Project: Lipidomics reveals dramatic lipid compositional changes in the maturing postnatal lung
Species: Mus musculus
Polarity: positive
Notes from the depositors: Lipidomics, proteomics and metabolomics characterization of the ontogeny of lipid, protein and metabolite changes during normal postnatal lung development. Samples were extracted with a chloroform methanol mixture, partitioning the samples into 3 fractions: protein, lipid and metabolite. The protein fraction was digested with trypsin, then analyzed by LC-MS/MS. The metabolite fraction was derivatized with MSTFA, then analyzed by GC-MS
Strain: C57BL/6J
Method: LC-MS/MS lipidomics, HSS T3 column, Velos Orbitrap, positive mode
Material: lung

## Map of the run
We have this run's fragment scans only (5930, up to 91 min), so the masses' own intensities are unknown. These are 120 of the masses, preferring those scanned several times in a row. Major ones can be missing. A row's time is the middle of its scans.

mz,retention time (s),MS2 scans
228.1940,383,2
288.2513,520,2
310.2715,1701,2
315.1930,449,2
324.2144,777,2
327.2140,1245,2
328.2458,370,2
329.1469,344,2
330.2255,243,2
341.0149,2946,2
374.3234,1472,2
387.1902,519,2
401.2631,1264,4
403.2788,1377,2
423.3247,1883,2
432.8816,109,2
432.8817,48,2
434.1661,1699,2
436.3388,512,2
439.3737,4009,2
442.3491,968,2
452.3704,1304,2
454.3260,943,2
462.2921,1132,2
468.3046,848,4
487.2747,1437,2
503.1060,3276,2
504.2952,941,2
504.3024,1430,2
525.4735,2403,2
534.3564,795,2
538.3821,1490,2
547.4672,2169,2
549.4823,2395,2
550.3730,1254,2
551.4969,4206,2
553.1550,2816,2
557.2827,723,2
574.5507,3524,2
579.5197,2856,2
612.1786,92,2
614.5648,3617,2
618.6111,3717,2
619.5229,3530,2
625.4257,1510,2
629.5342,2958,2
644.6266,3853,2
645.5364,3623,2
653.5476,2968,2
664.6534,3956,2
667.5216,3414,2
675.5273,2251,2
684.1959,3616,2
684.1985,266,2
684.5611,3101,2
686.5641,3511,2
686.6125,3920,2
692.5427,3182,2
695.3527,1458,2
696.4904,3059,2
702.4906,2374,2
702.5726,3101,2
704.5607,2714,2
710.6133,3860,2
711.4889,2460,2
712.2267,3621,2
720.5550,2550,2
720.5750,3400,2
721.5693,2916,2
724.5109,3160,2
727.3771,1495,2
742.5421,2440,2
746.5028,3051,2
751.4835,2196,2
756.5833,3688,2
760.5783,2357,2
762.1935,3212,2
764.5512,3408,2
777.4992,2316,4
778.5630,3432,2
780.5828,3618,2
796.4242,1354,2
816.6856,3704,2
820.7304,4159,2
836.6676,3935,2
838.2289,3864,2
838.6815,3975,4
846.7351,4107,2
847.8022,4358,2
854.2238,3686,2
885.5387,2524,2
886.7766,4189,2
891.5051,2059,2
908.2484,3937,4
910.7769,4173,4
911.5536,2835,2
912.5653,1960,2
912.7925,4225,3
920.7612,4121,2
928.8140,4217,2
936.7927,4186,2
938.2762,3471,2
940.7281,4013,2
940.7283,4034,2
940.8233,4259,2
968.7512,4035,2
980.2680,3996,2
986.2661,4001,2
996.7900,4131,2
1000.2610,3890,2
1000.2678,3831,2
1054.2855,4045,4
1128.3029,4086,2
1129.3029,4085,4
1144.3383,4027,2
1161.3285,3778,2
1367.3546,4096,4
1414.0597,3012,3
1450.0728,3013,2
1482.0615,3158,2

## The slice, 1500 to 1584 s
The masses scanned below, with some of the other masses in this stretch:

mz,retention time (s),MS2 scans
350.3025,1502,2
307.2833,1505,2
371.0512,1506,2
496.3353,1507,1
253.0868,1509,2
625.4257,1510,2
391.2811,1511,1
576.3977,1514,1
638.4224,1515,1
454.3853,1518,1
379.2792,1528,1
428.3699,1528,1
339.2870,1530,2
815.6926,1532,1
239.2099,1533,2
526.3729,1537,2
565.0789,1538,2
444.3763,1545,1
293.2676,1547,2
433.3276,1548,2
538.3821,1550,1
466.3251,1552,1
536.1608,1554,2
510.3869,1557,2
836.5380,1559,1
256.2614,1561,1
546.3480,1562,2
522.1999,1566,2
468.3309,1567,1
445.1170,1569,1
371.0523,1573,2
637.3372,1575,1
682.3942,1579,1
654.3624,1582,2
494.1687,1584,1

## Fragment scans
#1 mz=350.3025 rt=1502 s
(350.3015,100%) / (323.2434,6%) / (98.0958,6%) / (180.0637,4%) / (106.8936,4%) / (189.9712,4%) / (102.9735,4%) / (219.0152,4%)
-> Best ion formula, uncertain: C22H40NO2+.

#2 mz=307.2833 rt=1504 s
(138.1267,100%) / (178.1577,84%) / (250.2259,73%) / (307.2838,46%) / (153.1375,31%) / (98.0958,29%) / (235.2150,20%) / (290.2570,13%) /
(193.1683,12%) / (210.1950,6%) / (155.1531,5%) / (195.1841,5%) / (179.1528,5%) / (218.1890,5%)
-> C18H35N4+; most likely C18H34N4 as [M+H]+. No structure assigned. Estimated probability 0.99.
Possible structures for C18H34N4 [M+H]+ (probability):
- CC1(C)CC(=NN=C2CC(C)(C)NC(C)(C)C2)CC(C)(C)N1, p=0.22
- CCC1CC(=NN=C2CC(C)(C)NC(C)(C)C2)CC(C)(C)N1, p=0.09
- something else, p=0.69
Annotated peaks:
- 98.0958 C6H12N+
- 138.1267 C9H16N+
- 153.1375 C9H17N2+
- 155.1531 C9H19N2+
- 178.1577 C12H20N+
- 179.1528 C11H19N2+
- 193.1683 C12H21N2+
- 195.1841 C12H23N2+
- 210.1950 C12H24N3+ (loss of C6H11N)
- 218.1890 C15H24N+ (loss of C3H11N3)
- 235.2150 C15H27N2+ (loss of C3H8N2)
- 250.2259 C15H28N3+ (loss of C3H7N)
- 290.2570 C18H32N3+ (loss of NH3)
- 307.2838 C18H35N4+ precursor

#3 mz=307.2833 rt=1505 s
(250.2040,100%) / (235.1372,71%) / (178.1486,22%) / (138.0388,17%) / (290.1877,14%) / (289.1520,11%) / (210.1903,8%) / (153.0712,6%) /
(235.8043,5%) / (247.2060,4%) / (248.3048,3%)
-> The ion is C18H35N4+. A better scan would help confirm this. Some main peaks are unassigned, so the spectrum may be mixed.

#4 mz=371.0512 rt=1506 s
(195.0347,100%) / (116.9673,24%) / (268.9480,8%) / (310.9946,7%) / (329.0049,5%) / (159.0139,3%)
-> Reads as metal adduct ion. Estimated probability 0.78.

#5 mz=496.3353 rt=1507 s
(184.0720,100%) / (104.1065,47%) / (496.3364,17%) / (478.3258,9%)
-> LPC 16:0, C24H50NO7P, [M+H]+; lysophosphatidylcholine by its class-specific fragments.
Annotated peaks:
- 104.1065 C5H14NO+
- 184.0720 C5H15NO4P+
- 478.3258 C24H49NO6P+ (loss of H2O)
- 496.3364 C24H51NO7P+ precursor

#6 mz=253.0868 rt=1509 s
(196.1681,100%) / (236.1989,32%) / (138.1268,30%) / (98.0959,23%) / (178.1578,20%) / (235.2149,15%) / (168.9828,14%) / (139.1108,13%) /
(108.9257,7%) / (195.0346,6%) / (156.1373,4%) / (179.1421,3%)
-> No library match. Formula: undetermined. Low-mass fragments fit 139.1108 C9H15O+.

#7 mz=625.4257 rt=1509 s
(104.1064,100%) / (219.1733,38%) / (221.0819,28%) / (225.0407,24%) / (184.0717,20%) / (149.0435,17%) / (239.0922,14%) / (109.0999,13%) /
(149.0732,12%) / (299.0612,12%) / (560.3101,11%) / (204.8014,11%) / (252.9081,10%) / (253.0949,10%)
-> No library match. Formula: undetermined. Low-mass fragments fit 109.0999 C8H13+, 104.1064 C5H14NO+.

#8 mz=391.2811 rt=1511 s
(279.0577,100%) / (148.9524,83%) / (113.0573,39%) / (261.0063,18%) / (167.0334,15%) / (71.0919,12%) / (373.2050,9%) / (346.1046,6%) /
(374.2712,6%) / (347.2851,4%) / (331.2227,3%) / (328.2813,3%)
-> Best ion formula, uncertain: C24H39O4+. Some main peaks are unassigned, so the spectrum may be mixed.

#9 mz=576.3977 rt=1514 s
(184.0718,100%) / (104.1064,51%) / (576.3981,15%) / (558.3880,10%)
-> [M+H]+ of LPC 22:2, C30H58NO7P (rule-based lipid annotation).
Annotated peaks:
- 104.1064 C5H14NO+
- 184.0718 C5H15NO4P+
- 558.3880 C30H57NO6P+ (loss of H2O)
- 576.3981 C30H59NO7P+ precursor

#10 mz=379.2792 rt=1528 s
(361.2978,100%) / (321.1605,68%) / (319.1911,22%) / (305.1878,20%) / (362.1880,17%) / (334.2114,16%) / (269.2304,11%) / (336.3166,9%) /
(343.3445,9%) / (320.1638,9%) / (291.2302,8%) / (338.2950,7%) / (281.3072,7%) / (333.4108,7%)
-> The ion is C21H40NaO4+. Another ion of the same compound would help confirm this. Some main peaks are unassigned, so the spectrum may be mixed.

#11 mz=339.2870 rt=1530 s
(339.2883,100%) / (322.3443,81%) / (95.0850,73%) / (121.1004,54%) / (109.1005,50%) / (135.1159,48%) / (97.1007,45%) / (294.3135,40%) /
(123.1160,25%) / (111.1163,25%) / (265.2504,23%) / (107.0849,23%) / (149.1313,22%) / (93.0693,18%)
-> The ion is C21H39O3+. Estimated probability 1.00.
Annotated peaks:
- 93.0693 C7H9+
- 95.0850 C7H11+
- 97.1007 C7H13+
- 107.0849 C8H11+
- 109.1005 C8H13+
- 111.1163 C8H15+
- 121.1004 C9H13+
- 123.1160 C9H15+
- 135.1159 C10H15+
- 149.1313 C11H17+
- 265.2504 C18H33O+ (loss of C3H6O2)
- 339.2883 C21H39O3+ precursor

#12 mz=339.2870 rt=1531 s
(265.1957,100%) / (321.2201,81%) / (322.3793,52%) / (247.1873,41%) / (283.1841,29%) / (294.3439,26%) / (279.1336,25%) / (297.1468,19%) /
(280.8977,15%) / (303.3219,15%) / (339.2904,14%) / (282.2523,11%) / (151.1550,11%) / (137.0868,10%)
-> The ion is C21H39O3+. A better scan would help confirm this. Some main peaks are unassigned, so the spectrum may be mixed.

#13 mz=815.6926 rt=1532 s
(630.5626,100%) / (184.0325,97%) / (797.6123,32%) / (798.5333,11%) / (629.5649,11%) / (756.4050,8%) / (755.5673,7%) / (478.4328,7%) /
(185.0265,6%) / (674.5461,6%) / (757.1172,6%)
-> Best ion formula, uncertain: C47H96N2O6P+.

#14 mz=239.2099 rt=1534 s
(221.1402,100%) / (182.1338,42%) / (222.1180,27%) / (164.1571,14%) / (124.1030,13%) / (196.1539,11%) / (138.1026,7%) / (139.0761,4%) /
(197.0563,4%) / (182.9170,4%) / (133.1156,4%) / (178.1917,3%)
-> The ion is C14H27N2O+. A better scan would help confirm this. Some main peaks are unassigned, so the spectrum may be mixed.

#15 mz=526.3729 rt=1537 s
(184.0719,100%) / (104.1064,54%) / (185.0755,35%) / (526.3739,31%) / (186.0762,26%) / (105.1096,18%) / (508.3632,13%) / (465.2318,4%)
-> Best ion formula, uncertain: C26H55NO7P+. What was isolated is the M+2 isotope of that ion. Estimated probability 0.85.

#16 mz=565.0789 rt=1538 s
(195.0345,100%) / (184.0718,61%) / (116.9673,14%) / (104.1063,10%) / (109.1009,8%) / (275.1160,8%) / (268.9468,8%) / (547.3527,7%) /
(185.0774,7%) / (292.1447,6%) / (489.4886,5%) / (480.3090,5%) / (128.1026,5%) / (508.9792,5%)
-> Tentatively dTDP-D-glucose, Cc1cn(C2CC(O)C(COP(=O)(O)OP(=O)(O)OC3OC(CO)C(O)C(O)C3O)O2)c(=O)[nH]c1=O or a related isomer (C16H26N2O16P2, [M+H]+). A better scan would help confirm this. Estimated probability 0.54.
Annotated peaks:
- 104.1063 C5H14NO+
- 109.1009 C8H13+
- 184.0718 C5H15NO4P+

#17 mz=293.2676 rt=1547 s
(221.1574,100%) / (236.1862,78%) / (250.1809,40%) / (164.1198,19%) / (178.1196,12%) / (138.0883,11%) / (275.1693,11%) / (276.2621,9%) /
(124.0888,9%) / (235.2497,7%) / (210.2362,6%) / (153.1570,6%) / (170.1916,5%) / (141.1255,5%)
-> The ion is C17H33N4+. A better scan would help confirm this. Some main peaks are unassigned, so the spectrum may be mixed.

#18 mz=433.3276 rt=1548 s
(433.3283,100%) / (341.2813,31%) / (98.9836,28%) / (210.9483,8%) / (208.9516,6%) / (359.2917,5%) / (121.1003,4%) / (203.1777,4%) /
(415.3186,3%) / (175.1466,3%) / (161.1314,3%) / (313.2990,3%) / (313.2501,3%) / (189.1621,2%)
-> C27H45O4+; most likely C27H44O4 as [M+H]+. No structure assigned. Estimated probability 0.77.
Annotated peaks:
- 121.1003 C9H13+
- 161.1314 C12H17+
- 175.1466 C13H19+
- 189.1621 C14H21+
- 203.1777 C15H23+
- 313.2501 C22H33O+
- 341.2813 C24H37O+ (loss of C3H8O3)
- 359.2917 C24H39O2+ (loss of C3H6O2)
- 415.3186 C27H43O3+ (loss of H2O)
- 433.3283 C27H45O4+ precursor

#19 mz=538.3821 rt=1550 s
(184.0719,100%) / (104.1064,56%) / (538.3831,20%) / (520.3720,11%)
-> Lipid: LPC 19:0 (C27H56NO7P, [M+H]+).
Annotated peaks:
- 104.1064 C5H14NO+
- 184.0719 C5H15NO4P+
- 520.3720 C27H55NO6P+ (loss of H2O)
- 538.3831 C27H57NO7P+ precursor

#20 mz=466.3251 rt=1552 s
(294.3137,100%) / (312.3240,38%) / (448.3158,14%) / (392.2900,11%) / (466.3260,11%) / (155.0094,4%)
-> C23H49NO6P+; most likely C23H48NO6P as [M+H]+. No structure assigned. Estimated probability 0.98. Class: Glycerophospholipids.
Annotated peaks:
- 294.3137 C20H40N+
- 312.3240 C20H42NO+
- 392.2900 C20H43NO4P+ (loss of C3H6O2)
- 448.3158 C23H47NO5P+ (loss of H2O)
- 466.3260 C23H49NO6P+ precursor

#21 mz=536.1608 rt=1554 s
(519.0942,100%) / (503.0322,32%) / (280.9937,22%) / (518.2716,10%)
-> Reads as siloxane background ion. A better scan would help confirm this. Estimated probability 0.93.

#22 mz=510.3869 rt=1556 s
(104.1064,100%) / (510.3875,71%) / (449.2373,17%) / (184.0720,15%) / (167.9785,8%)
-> Tentatively the lipid LPC O-18:0 (C26H56NO6P, [M+H]+). Estimated probability 0.68.
Annotated peaks:
- 104.1064 C5H14NO+
- 184.0720 C5H15NO4P+
- 510.3875 C26H57NO6P+ precursor

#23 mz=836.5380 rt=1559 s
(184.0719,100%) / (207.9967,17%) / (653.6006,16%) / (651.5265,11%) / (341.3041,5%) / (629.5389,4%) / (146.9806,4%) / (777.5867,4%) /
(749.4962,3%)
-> C46H79NO10P+; most likely C46H78NO10P as [M+H]+. No structure assigned. Estimated probability 0.83. Class: Glycerophospholipids.
Annotated peaks:
- 184.0719 C5H15NO4P+
- 341.3041 C21H41O3+

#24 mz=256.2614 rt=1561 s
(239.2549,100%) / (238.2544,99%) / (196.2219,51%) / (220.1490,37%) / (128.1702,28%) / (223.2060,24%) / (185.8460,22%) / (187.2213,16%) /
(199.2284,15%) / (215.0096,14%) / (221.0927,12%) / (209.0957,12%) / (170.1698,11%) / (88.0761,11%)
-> Best ion formula, uncertain: C16H34NO+. Some main peaks are unassigned, so the spectrum may be mixed.

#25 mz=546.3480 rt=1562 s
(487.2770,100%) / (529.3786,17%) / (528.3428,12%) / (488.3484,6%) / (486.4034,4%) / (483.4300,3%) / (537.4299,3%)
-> Tentatively the lipid LPC 18:0 or its isomer PC O-18:0 (C26H54NO7P, [M+Na]+). Estimated probability 0.58.
Annotated peaks:
- 487.2770 C23H45NaO7P+ (loss of C3H9N)
- 488.3484 C26H51NO5P+

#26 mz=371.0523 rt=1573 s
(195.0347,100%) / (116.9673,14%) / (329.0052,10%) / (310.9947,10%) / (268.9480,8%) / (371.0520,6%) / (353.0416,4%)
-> Reads as metal adduct ion. Estimated probability 0.78.

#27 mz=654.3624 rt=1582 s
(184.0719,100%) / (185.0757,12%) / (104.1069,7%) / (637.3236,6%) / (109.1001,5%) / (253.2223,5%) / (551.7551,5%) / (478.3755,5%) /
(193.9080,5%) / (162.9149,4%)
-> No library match. Formula: undetermined. Low-mass fragments fit 109.1001 C8H13+, 104.1069 C5H14NO+.

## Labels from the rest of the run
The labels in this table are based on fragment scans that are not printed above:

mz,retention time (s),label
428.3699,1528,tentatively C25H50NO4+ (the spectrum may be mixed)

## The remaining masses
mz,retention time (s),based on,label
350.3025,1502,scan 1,tentatively C22H40NO2+
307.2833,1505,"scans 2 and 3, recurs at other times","probably C18H34N4 [M+H]+ (perhaps background, or a peak's tail)"
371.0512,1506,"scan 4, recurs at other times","probably a metal adduct ion (perhaps background, or a peak's tail)"
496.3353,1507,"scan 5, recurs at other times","LPC 16:0, C24H50NO7P [M+H]+ (perhaps background, or a peak's tail)"
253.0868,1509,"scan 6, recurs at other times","unlabelled (perhaps background, or a peak's tail)"
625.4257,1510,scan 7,unlabelled
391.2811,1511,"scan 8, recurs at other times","tentatively C24H39O4+ (the spectrum may be mixed) (perhaps background, or a peak's tail)"
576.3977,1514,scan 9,"LPC 22:2, C30H58NO7P [M+H]+"
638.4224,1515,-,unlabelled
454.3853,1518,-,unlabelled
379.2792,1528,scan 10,probably C21H40NaO4+ (the spectrum may be mixed)
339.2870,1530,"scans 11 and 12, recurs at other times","C21H39O3+ (perhaps background, or a peak's tail)"
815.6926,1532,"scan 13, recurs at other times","tentatively C47H96N2O6P+ (perhaps background, or a peak's tail)"
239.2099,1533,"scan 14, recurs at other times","probably C14H27N2O+ (the spectrum may be mixed) (perhaps background, or a peak's tail)"
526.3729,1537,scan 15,perhaps an isotope peak of C26H55NO7P+
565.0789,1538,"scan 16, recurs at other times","tentatively dTDP-D-glucose or an isomer, C16H26N2O16P2 [M+H]+ (perhaps background, or a peak's tail)"
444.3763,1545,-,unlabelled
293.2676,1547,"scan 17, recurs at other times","probably C17H33N4+ (the spectrum may be mixed) (perhaps background, or a peak's tail)"
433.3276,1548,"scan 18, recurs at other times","probably C27H44O4 [M+H]+ (perhaps background, or a peak's tail)"
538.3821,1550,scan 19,"LPC 19:0, C27H56NO7P [M+H]+"
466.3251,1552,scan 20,probably C23H48NO6P [M+H]+
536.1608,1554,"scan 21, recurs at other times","probably a siloxane background ion (perhaps background, or a peak's tail)"
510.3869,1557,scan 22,"tentatively LPC O-18:0, C26H56NO6P [M+H]+"
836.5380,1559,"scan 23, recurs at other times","probably C46H78NO10P [M+H]+ (perhaps background, or a peak's tail)"
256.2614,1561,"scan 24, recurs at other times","tentatively C16H34NO+ (the spectrum may be mixed) (perhaps background, or a peak's tail)"
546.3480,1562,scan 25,"tentatively LPC 18:0 or its isomer PC O-18:0, C26H54NO7P [M+Na]+"
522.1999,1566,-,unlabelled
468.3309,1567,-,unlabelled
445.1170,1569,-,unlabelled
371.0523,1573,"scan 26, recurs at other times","probably a metal adduct ion (perhaps background, or a peak's tail)"
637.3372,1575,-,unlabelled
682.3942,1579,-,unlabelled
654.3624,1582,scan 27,unlabelled
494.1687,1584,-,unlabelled